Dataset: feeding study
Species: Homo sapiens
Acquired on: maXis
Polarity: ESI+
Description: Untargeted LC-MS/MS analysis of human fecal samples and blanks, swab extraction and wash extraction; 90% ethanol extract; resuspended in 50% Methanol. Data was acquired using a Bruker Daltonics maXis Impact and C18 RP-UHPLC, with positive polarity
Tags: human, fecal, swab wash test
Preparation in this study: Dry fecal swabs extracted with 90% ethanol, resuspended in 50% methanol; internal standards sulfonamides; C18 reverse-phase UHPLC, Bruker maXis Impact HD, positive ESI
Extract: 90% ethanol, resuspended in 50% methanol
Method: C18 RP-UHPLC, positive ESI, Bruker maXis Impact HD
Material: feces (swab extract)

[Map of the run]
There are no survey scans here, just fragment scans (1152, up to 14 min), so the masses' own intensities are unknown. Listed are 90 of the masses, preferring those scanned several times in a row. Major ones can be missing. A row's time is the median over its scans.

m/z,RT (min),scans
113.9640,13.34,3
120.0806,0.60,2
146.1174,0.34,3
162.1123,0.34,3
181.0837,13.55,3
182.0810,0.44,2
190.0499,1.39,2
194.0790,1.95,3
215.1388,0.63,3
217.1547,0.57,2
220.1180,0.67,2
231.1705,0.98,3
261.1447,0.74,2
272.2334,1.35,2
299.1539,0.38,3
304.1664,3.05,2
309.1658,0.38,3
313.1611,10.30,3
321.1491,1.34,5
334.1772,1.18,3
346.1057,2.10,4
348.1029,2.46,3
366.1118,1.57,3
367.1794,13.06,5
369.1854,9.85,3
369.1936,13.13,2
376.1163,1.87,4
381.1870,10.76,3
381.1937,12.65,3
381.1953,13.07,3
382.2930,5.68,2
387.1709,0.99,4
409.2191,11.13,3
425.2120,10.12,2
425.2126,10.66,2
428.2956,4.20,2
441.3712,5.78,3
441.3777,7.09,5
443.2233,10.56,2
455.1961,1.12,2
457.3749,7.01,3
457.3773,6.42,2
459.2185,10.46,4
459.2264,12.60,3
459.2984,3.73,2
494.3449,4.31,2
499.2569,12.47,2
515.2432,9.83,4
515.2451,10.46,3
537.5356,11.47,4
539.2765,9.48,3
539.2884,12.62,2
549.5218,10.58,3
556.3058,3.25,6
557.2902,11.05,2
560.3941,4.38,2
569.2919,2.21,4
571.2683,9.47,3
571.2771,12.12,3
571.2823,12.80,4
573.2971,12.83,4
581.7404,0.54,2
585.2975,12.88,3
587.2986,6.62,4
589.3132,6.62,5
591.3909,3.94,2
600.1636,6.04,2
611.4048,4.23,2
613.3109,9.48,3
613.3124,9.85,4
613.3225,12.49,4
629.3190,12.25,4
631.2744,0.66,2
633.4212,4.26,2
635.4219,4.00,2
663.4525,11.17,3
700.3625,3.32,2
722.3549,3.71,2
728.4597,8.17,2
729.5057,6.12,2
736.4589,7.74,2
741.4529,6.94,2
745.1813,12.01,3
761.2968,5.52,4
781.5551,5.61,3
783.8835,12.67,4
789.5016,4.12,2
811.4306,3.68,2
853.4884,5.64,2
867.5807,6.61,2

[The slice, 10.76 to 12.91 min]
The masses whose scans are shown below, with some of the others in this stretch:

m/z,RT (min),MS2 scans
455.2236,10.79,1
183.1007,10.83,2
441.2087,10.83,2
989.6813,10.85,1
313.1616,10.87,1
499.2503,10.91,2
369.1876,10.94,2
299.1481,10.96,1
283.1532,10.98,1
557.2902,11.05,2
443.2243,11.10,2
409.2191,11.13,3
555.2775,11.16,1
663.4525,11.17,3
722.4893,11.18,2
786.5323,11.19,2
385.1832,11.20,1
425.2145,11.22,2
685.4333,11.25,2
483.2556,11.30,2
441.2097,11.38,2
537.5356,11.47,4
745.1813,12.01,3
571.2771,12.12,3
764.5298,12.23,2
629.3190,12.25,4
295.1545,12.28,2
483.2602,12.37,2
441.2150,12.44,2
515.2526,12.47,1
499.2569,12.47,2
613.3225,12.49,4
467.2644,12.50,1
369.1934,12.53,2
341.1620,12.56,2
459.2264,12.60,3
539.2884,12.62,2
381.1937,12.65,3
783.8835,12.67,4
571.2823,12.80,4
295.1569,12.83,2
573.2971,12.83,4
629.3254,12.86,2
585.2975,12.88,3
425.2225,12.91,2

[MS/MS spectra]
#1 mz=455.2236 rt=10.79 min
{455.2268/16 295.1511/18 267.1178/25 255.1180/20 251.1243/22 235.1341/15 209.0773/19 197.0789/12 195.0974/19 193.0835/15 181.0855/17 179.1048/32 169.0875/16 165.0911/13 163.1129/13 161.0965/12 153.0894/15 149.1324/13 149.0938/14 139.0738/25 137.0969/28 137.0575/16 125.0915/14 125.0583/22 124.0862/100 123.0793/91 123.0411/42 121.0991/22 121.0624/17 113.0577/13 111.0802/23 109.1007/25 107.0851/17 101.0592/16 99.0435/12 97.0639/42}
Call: Likely formula C21H36O9 ([M+Na]+, ion C21H36NaO9+). A better scan would help confirm this. Estimated probability 0.75.
Assigned peaks:
- 99.0435 = C5H7O2+
- 101.0592 = C5H9O2+
- 107.0851 = C8H11+
- 109.1007 = C8H13+
- 111.0802 = C7H11O+
- 121.0624 = C6H10NaO+
- 123.0411 = C5H8NaO2+
- 137.0575 = C6H10NaO2+
- 137.0969 = C9H13O+
- 149.0938 = C8H14NaO+
- 149.1324 = C11H17+
- 161.0965 = C11H13O+
- 163.1129 = C11H15O+
- 165.0911 = C10H13O2+
- 169.0875 = C9H13O3+
- 181.0855 = C10H13O3+
- 195.0974 = C9H16NaO3+
- 209.0773 = C9H14NaO4+
- 235.1341 = C14H19O3+
- 251.1243 = C12H20NaO4+
- 255.1180 = C11H20NaO5+
- 267.1178 = C12H20NaO5+
- 455.2268 = C21H36NaO9+ (precursor)

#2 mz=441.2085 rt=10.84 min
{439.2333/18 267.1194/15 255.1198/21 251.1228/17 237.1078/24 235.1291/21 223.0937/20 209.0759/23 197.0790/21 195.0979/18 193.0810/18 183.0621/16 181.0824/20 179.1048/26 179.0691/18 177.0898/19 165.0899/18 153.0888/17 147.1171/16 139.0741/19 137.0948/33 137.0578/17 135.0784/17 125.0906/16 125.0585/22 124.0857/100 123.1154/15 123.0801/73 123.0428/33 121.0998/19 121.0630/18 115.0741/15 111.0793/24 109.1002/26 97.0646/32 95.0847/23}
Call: By mass alone: 147.1171 C11H15+. Ranked ion formulas (unconfirmed): C20H34NaO9+ 0.15.

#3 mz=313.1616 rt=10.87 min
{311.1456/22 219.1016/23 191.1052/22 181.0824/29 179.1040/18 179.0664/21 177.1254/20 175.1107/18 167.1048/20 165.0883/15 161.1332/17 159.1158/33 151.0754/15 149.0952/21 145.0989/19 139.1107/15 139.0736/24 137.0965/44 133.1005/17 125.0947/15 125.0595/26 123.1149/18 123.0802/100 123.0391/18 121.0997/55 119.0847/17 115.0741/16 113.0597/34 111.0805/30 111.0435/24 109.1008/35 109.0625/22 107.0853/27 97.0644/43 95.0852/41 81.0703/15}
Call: Neutral losses: C6H10O4 to 167.1048, C6H12O6 to 133.1005. By mass alone: 81.0703 C6H9+. Ranked ion formulas (unconfirmed): C14H26NaO6+ 0.10.

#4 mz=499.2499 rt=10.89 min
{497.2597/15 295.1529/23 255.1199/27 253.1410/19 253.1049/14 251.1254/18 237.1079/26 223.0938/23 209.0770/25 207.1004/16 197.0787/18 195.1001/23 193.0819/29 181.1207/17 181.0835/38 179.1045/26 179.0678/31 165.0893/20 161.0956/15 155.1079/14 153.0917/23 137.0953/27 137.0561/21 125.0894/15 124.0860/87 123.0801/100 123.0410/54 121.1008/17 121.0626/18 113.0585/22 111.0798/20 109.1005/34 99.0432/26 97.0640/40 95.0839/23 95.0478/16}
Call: Best ion formula, uncertain: C23H40NaO10+. Estimated probability 0.56.
Assigned peaks:
- 111.0798 = C7H11O+
- 121.0626 = C6H10NaO+
- 121.1008 = C9H13+
- 123.0410 = C5H8NaO2+
- 123.0801 = C8H11O+
- 137.0561 = C6H10NaO2+
- 153.0917 = C9H13O2+
- 155.1079 = C9H15O2+
- 161.0956 = C11H13O+
- 193.0819 = C9H14NaO3+
- 209.0770 = C9H14NaO4+
- 237.1079 = C11H18NaO4+

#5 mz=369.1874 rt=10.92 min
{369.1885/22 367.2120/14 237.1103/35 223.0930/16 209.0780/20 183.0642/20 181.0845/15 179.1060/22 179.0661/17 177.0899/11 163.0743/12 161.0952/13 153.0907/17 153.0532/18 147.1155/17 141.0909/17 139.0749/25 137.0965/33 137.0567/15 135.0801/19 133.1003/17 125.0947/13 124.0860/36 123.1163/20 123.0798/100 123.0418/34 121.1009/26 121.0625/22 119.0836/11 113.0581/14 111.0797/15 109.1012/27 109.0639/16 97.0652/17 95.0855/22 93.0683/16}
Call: Best ion formula, uncertain: C17H30NaO7+. A better scan would help confirm this. Estimated probability 0.65.
Assigned peaks:
- 95.0855 = C7H11+
- 97.0652 = C6H9O+
- 109.1012 = C8H13+
- 121.0625 = C6H10NaO+
- 121.1009 = C9H13+
- 123.0418 = C5H8NaO2+
- 123.0798 = C8H11O+
- 123.1163 = C9H15+
- 135.0801 = C9H11O+
- 137.0567 = C6H10NaO2+
- 137.0965 = C9H13O+
- 139.0749 = C8H11O2+
- 141.0909 = C8H13O2+
- 153.0907 = C9H13O2+
- 179.0661 = C8H12NaO3+
- 209.0780 = C9H14NaO4+
- 223.0930 = C10H16NaO4+
- 237.1103 = C11H18NaO4+
- 369.1885 = C17H30NaO7+ (precursor)

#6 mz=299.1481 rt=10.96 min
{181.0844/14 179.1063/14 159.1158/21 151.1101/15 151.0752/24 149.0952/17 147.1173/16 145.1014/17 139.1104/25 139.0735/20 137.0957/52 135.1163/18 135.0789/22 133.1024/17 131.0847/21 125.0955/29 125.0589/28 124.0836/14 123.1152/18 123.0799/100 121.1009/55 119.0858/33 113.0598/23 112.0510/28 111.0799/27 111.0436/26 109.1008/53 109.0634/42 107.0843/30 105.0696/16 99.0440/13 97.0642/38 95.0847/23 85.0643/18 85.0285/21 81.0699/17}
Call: Best ion formula, uncertain: C15H23O6+. Estimated probability 0.75.
Assigned peaks:
- 81.0699 = C6H9+
- 85.0285 = C4H5O2+
- 85.0643 = C5H9O+
- 95.0847 = C7H11+
- 97.0642 = C6H9O+
- 99.0440 = C5H7O2+
- 105.0696 = C8H9+
- 107.0843 = C8H11+
- 109.0634 = C7H9O+
- 109.1008 = C8H13+
- 111.0436 = C6H7O2+
- 111.0799 = C7H11O+
- 113.0598 = C6H9O2+
- 119.0858 = C9H11+
- 121.1009 = C9H13+
- 123.0799 = C8H11O+
- 123.1152 = C9H15+
- 125.0589 = C7H9O2+
- 125.0955 = C8H13O+
- 131.0847 = C10H11+
- 133.1024 = C10H13+
- 135.0789 = C9H11O+
- 135.1163 = C10H15+
- 137.0957 = C9H13O+
- 139.0735 = C8H11O2+
- 139.1104 = C9H15O+
- 145.1014 = C11H13+
- 147.1173 = C11H15+
- 149.0952 = C10H13O+
- 151.0752 = C9H11O2+
- 151.1101 = C10H15O+
- 159.1158 = C12H15+
- 179.1063 = C11H15O2+
- 181.0844 = C10H13O3+

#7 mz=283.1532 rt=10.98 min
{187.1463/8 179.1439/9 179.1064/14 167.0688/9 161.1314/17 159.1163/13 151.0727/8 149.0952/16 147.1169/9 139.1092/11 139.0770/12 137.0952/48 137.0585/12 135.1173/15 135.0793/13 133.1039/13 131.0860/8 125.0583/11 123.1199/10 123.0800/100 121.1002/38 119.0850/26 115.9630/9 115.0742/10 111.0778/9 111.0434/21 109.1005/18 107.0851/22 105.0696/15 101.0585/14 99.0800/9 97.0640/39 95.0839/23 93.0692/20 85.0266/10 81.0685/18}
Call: [M+H]+ of C15H22O5, probably artemisinin, CC1CCC2C(C)C(=O)OC3OC4(C)CCC1C32OO4. Estimated probability 0.71.
Possible structures for C15H22O5 [M+H]+ (probability):
- artemisinin, CC1CCC2C(C)C(=O)OC3OC4(C)CCC1C32OO4 (0.71)
- CC1CCC2CC(=O)OC3(C)OC4(C)CCC1C23OO4 (0.05)
- CC1CCC23OOC(C)(O2)C2OC3(C1)C(C)C(=O)C2C (0.04)
- CC1COC2OC3(C)CCC4C(C)C(=O)CC1C24OO3 (0.03)
- something else (0.17)
Assigned peaks:
- 81.0685 = C6H9+
- 85.0266 = C4H5O2+
- 93.0692 = C7H9+
- 95.0839 = C7H11+
- 97.0640 = C6H9O+
- 99.0800 = C6H11O+
- 101.0585 = C5H9O2+
- 105.0696 = C8H9+
- 107.0851 = C8H11+
- 109.1005 = C8H13+
- 111.0434 = C6H7O2+
- 115.0742 = C6H11O2+
- 119.0850 = C9H11+
- 121.1002 = C9H13+
- 123.0800 = C8H11O+
- 125.0583 = C7H9O2+
- 131.0860 = C10H11+
- 135.0793 = C9H11O+
- 135.1173 = C10H15+
- 137.0585 = C8H9O2+
- 137.0952 = C9H13O+
- 139.0770 = C8H11O2+
- 147.1169 = C11H15+
- 149.0952 = C10H13O+
- 159.1163 = C12H15+
- 161.1314 = C12H17+
- 167.0688 = C9H11O3+
- 179.1064 = C11H15O2+
- 179.1439 = C12H19O+
- 187.1463 = C14H19+ (CH4O5 lost)

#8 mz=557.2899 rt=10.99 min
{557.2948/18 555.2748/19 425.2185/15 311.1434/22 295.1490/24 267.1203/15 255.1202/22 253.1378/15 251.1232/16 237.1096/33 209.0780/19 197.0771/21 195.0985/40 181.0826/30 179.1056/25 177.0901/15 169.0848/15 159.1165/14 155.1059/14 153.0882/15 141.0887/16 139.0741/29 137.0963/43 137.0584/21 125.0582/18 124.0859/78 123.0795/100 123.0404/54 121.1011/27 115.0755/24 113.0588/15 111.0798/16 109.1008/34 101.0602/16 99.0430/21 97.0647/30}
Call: Unassigned.

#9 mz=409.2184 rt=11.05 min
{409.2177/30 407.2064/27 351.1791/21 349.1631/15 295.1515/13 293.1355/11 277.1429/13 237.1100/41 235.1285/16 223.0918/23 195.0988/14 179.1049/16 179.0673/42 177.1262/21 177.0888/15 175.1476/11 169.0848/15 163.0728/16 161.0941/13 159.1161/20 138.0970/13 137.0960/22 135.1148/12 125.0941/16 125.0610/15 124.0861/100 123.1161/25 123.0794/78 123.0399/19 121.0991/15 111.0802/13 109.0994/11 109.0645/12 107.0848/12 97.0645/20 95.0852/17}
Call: Ranked ion formulas (unconfirmed): C20H34NaO7+ 0.17.

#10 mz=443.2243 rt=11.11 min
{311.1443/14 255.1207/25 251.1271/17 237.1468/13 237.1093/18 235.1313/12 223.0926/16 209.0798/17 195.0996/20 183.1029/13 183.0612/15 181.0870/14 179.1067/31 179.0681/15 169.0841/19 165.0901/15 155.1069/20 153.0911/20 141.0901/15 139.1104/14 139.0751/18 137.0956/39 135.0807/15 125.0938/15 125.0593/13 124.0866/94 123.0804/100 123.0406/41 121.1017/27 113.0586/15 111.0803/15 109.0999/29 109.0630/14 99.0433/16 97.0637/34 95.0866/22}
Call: By mass alone: 121.1017 C9H13+, 95.0866 C7H11+. Ranked ion formulas (unconfirmed): C20H36NaO9+ 0.15.

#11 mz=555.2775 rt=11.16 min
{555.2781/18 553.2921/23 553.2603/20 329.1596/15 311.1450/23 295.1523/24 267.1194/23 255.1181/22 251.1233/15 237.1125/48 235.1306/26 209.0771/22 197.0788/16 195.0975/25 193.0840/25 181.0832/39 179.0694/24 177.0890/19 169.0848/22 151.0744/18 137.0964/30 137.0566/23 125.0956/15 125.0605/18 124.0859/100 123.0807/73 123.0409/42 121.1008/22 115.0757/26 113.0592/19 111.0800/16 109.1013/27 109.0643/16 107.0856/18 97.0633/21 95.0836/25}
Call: Ranked ion formulas (unconfirmed): C26H44NaO11+ 0.11.

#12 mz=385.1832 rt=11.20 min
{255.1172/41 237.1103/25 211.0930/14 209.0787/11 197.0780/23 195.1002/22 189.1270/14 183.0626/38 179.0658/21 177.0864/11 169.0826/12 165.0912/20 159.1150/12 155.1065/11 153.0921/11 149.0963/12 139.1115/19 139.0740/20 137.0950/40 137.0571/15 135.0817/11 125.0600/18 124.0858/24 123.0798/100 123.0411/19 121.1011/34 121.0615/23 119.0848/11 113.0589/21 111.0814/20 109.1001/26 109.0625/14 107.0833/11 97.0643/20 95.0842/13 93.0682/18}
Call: Ranked ion formulas (unconfirmed): C17H30NaO8+ 0.18.

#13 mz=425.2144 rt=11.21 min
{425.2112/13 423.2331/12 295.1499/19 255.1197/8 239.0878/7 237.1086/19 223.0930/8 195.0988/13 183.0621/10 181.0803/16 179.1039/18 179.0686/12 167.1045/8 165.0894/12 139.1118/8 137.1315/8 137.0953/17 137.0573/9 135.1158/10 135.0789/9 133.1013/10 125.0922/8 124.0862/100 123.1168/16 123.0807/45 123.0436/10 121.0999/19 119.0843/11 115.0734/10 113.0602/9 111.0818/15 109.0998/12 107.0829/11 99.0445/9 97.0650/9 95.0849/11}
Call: Best ion formula, uncertain: C20H34NaO8+. This spectrum alone may not be enough to confirm it. Estimated probability 0.65.
Assigned peaks:
- 95.0849 = C7H11+
- 97.0650 = C6H9O+
- 99.0445 = C5H7O2+
- 111.0818 = C7H11O+
- 113.0602 = C6H9O2+
- 115.0734 = C6H11O2+
- 123.0436 = C7H7O2+
- 123.0807 = C8H11O+
- 123.1168 = C9H15+
- 133.1013 = C10H13+
- 137.0573 = C6H10NaO2+
- 139.1118 = C9H15O+
- 179.1039 = C9H16NaO2+
- 183.0621 = C7H12NaO4+
- 195.0988 = C9H16NaO3+
- 223.0930 = C10H16NaO4+
- 237.1086 = C11H18NaO4+
- 239.0878 = C10H16NaO5+
- 295.1499 = C14H24NaO5+
- 425.2112 = C20H34NaO8+ (precursor)

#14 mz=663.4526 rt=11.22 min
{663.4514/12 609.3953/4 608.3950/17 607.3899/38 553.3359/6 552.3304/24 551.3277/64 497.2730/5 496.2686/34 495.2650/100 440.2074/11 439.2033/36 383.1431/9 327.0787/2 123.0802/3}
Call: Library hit: Tris(2,4-di-tert-butylphenyl)phosphate; C42H63O4P; [M+H]+; CC(C)(C)c1ccc(OP(=O)(Oc2ccc(C(C)(C)C)cc2C(C)(C)C)Oc2ccc(C(C)(C)C)cc2C(C)(C)C)c(C(C)(C)C)c1. Compound class: Organic acids and derivatives > Organic phosphoric acids and derivatives.
Assigned peaks:
- 383.1431 = C22H24O4P+
- 439.2033 = C26H32O4P+
- 495.2650 = C30H40O4P+
- 551.3277 = C34H48O4P+
- 607.3899 = C38H56O4P+ (C4H8 lost)
- 663.4514 = C42H64O4P+ (precursor)

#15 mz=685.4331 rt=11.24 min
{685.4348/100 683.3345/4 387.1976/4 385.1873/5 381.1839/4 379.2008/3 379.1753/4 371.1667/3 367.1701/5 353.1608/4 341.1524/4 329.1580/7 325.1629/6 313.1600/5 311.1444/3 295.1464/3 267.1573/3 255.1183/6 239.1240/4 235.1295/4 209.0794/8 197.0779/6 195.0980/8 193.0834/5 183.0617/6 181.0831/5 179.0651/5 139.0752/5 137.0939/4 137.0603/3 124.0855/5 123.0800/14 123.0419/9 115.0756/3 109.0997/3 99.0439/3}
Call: Appears at about the same time as scan 14, and the two masses fit one molecule, C42H63O4P, as [M+H]+ there and [M+Na]+ here. That would make the ion C42H63NaO4P+.

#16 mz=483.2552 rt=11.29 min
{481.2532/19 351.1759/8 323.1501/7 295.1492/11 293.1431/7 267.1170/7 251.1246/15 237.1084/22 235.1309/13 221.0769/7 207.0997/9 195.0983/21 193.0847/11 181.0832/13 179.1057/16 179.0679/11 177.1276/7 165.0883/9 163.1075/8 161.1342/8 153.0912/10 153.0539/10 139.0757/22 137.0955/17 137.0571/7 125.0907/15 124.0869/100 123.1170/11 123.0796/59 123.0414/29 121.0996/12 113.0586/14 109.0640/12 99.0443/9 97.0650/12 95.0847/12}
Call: Ranked ion formulas (unconfirmed): C20H39N2O11+ 0.12.

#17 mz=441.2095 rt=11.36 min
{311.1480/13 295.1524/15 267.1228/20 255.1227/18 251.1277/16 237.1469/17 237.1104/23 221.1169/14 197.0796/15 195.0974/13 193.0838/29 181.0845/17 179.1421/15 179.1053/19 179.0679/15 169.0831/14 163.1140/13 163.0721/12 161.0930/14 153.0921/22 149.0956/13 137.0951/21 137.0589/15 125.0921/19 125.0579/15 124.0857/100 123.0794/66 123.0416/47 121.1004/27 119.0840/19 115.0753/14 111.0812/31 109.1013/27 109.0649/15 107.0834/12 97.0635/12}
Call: Neutral losses: C6H10O4 to 295.1524. Ranked ion formulas (unconfirmed): C20H34NaO9+ 0.15.

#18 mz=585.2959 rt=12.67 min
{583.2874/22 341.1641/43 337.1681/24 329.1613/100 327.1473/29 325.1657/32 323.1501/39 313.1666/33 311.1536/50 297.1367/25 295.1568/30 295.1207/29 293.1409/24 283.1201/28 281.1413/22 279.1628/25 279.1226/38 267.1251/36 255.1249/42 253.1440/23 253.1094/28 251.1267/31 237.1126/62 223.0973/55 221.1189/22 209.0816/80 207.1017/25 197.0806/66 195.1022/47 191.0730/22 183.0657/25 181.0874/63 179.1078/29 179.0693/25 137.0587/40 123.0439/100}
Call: Ranked ion formulas (unconfirmed): C33H46O7P+ 0.15.

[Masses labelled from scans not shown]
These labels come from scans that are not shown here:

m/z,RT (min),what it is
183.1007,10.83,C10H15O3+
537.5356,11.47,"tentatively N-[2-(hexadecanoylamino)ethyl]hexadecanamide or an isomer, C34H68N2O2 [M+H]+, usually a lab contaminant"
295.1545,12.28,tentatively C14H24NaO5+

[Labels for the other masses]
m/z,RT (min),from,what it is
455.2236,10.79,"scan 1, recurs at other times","probably C21H36O9 [M+Na]+ (perhaps background, or a peak's tail)"
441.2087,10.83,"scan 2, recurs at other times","unlabelled (perhaps background, or a peak's tail)"
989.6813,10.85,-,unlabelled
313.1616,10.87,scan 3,unlabelled
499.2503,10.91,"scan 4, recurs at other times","tentatively C23H40NaO10+ (perhaps background, or a peak's tail)"
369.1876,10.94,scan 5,tentatively C17H30NaO7+
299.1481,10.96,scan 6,tentatively C15H23O6+
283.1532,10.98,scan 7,"likely artemisinin, C15H22O5 [M+H]+"
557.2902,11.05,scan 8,unlabelled
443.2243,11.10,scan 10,unlabelled
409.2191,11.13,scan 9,unlabelled
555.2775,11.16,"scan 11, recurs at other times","unlabelled (perhaps background, or a peak's tail)"
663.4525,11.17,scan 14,"putatively Tris(2,4-di-tert-butylphenyl)phosphate, C42H63O4P [M+H]+, usually a lab contaminant"
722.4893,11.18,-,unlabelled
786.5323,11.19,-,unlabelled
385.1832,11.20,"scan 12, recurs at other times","unlabelled (perhaps background, or a peak's tail)"
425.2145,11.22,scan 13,tentatively C20H34NaO8+
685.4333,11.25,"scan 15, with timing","probably [M+Na]+ of the molecule that gives 663.4525 (putatively Tris(2,4-di-tert-butylphenyl)phosphate), usually a lab contaminant"
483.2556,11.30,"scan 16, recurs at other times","unlabelled (perhaps background, or a peak's tail)"
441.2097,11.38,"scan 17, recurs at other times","unlabelled (perhaps background, or a peak's tail)"
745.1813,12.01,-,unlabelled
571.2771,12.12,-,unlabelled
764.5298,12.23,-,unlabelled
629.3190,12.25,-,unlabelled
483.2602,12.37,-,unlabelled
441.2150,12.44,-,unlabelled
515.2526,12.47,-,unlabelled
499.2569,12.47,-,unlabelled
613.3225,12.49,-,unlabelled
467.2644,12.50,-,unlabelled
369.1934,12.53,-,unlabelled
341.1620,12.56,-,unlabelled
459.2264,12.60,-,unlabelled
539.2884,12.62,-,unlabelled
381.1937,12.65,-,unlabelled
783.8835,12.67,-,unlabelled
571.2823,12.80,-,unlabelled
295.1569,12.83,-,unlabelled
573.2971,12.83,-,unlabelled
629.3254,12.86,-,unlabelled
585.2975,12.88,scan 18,unlabelled
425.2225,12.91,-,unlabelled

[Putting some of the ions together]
- At 11.17 min, 2 masses probably come from one molecule, putatively Tris(2,4-di-tert-butylphenyl)phosphate (C42H63O4P), usually a lab contaminant: 663.4525 [M+H]+ and 685.4333 [M+Na]+.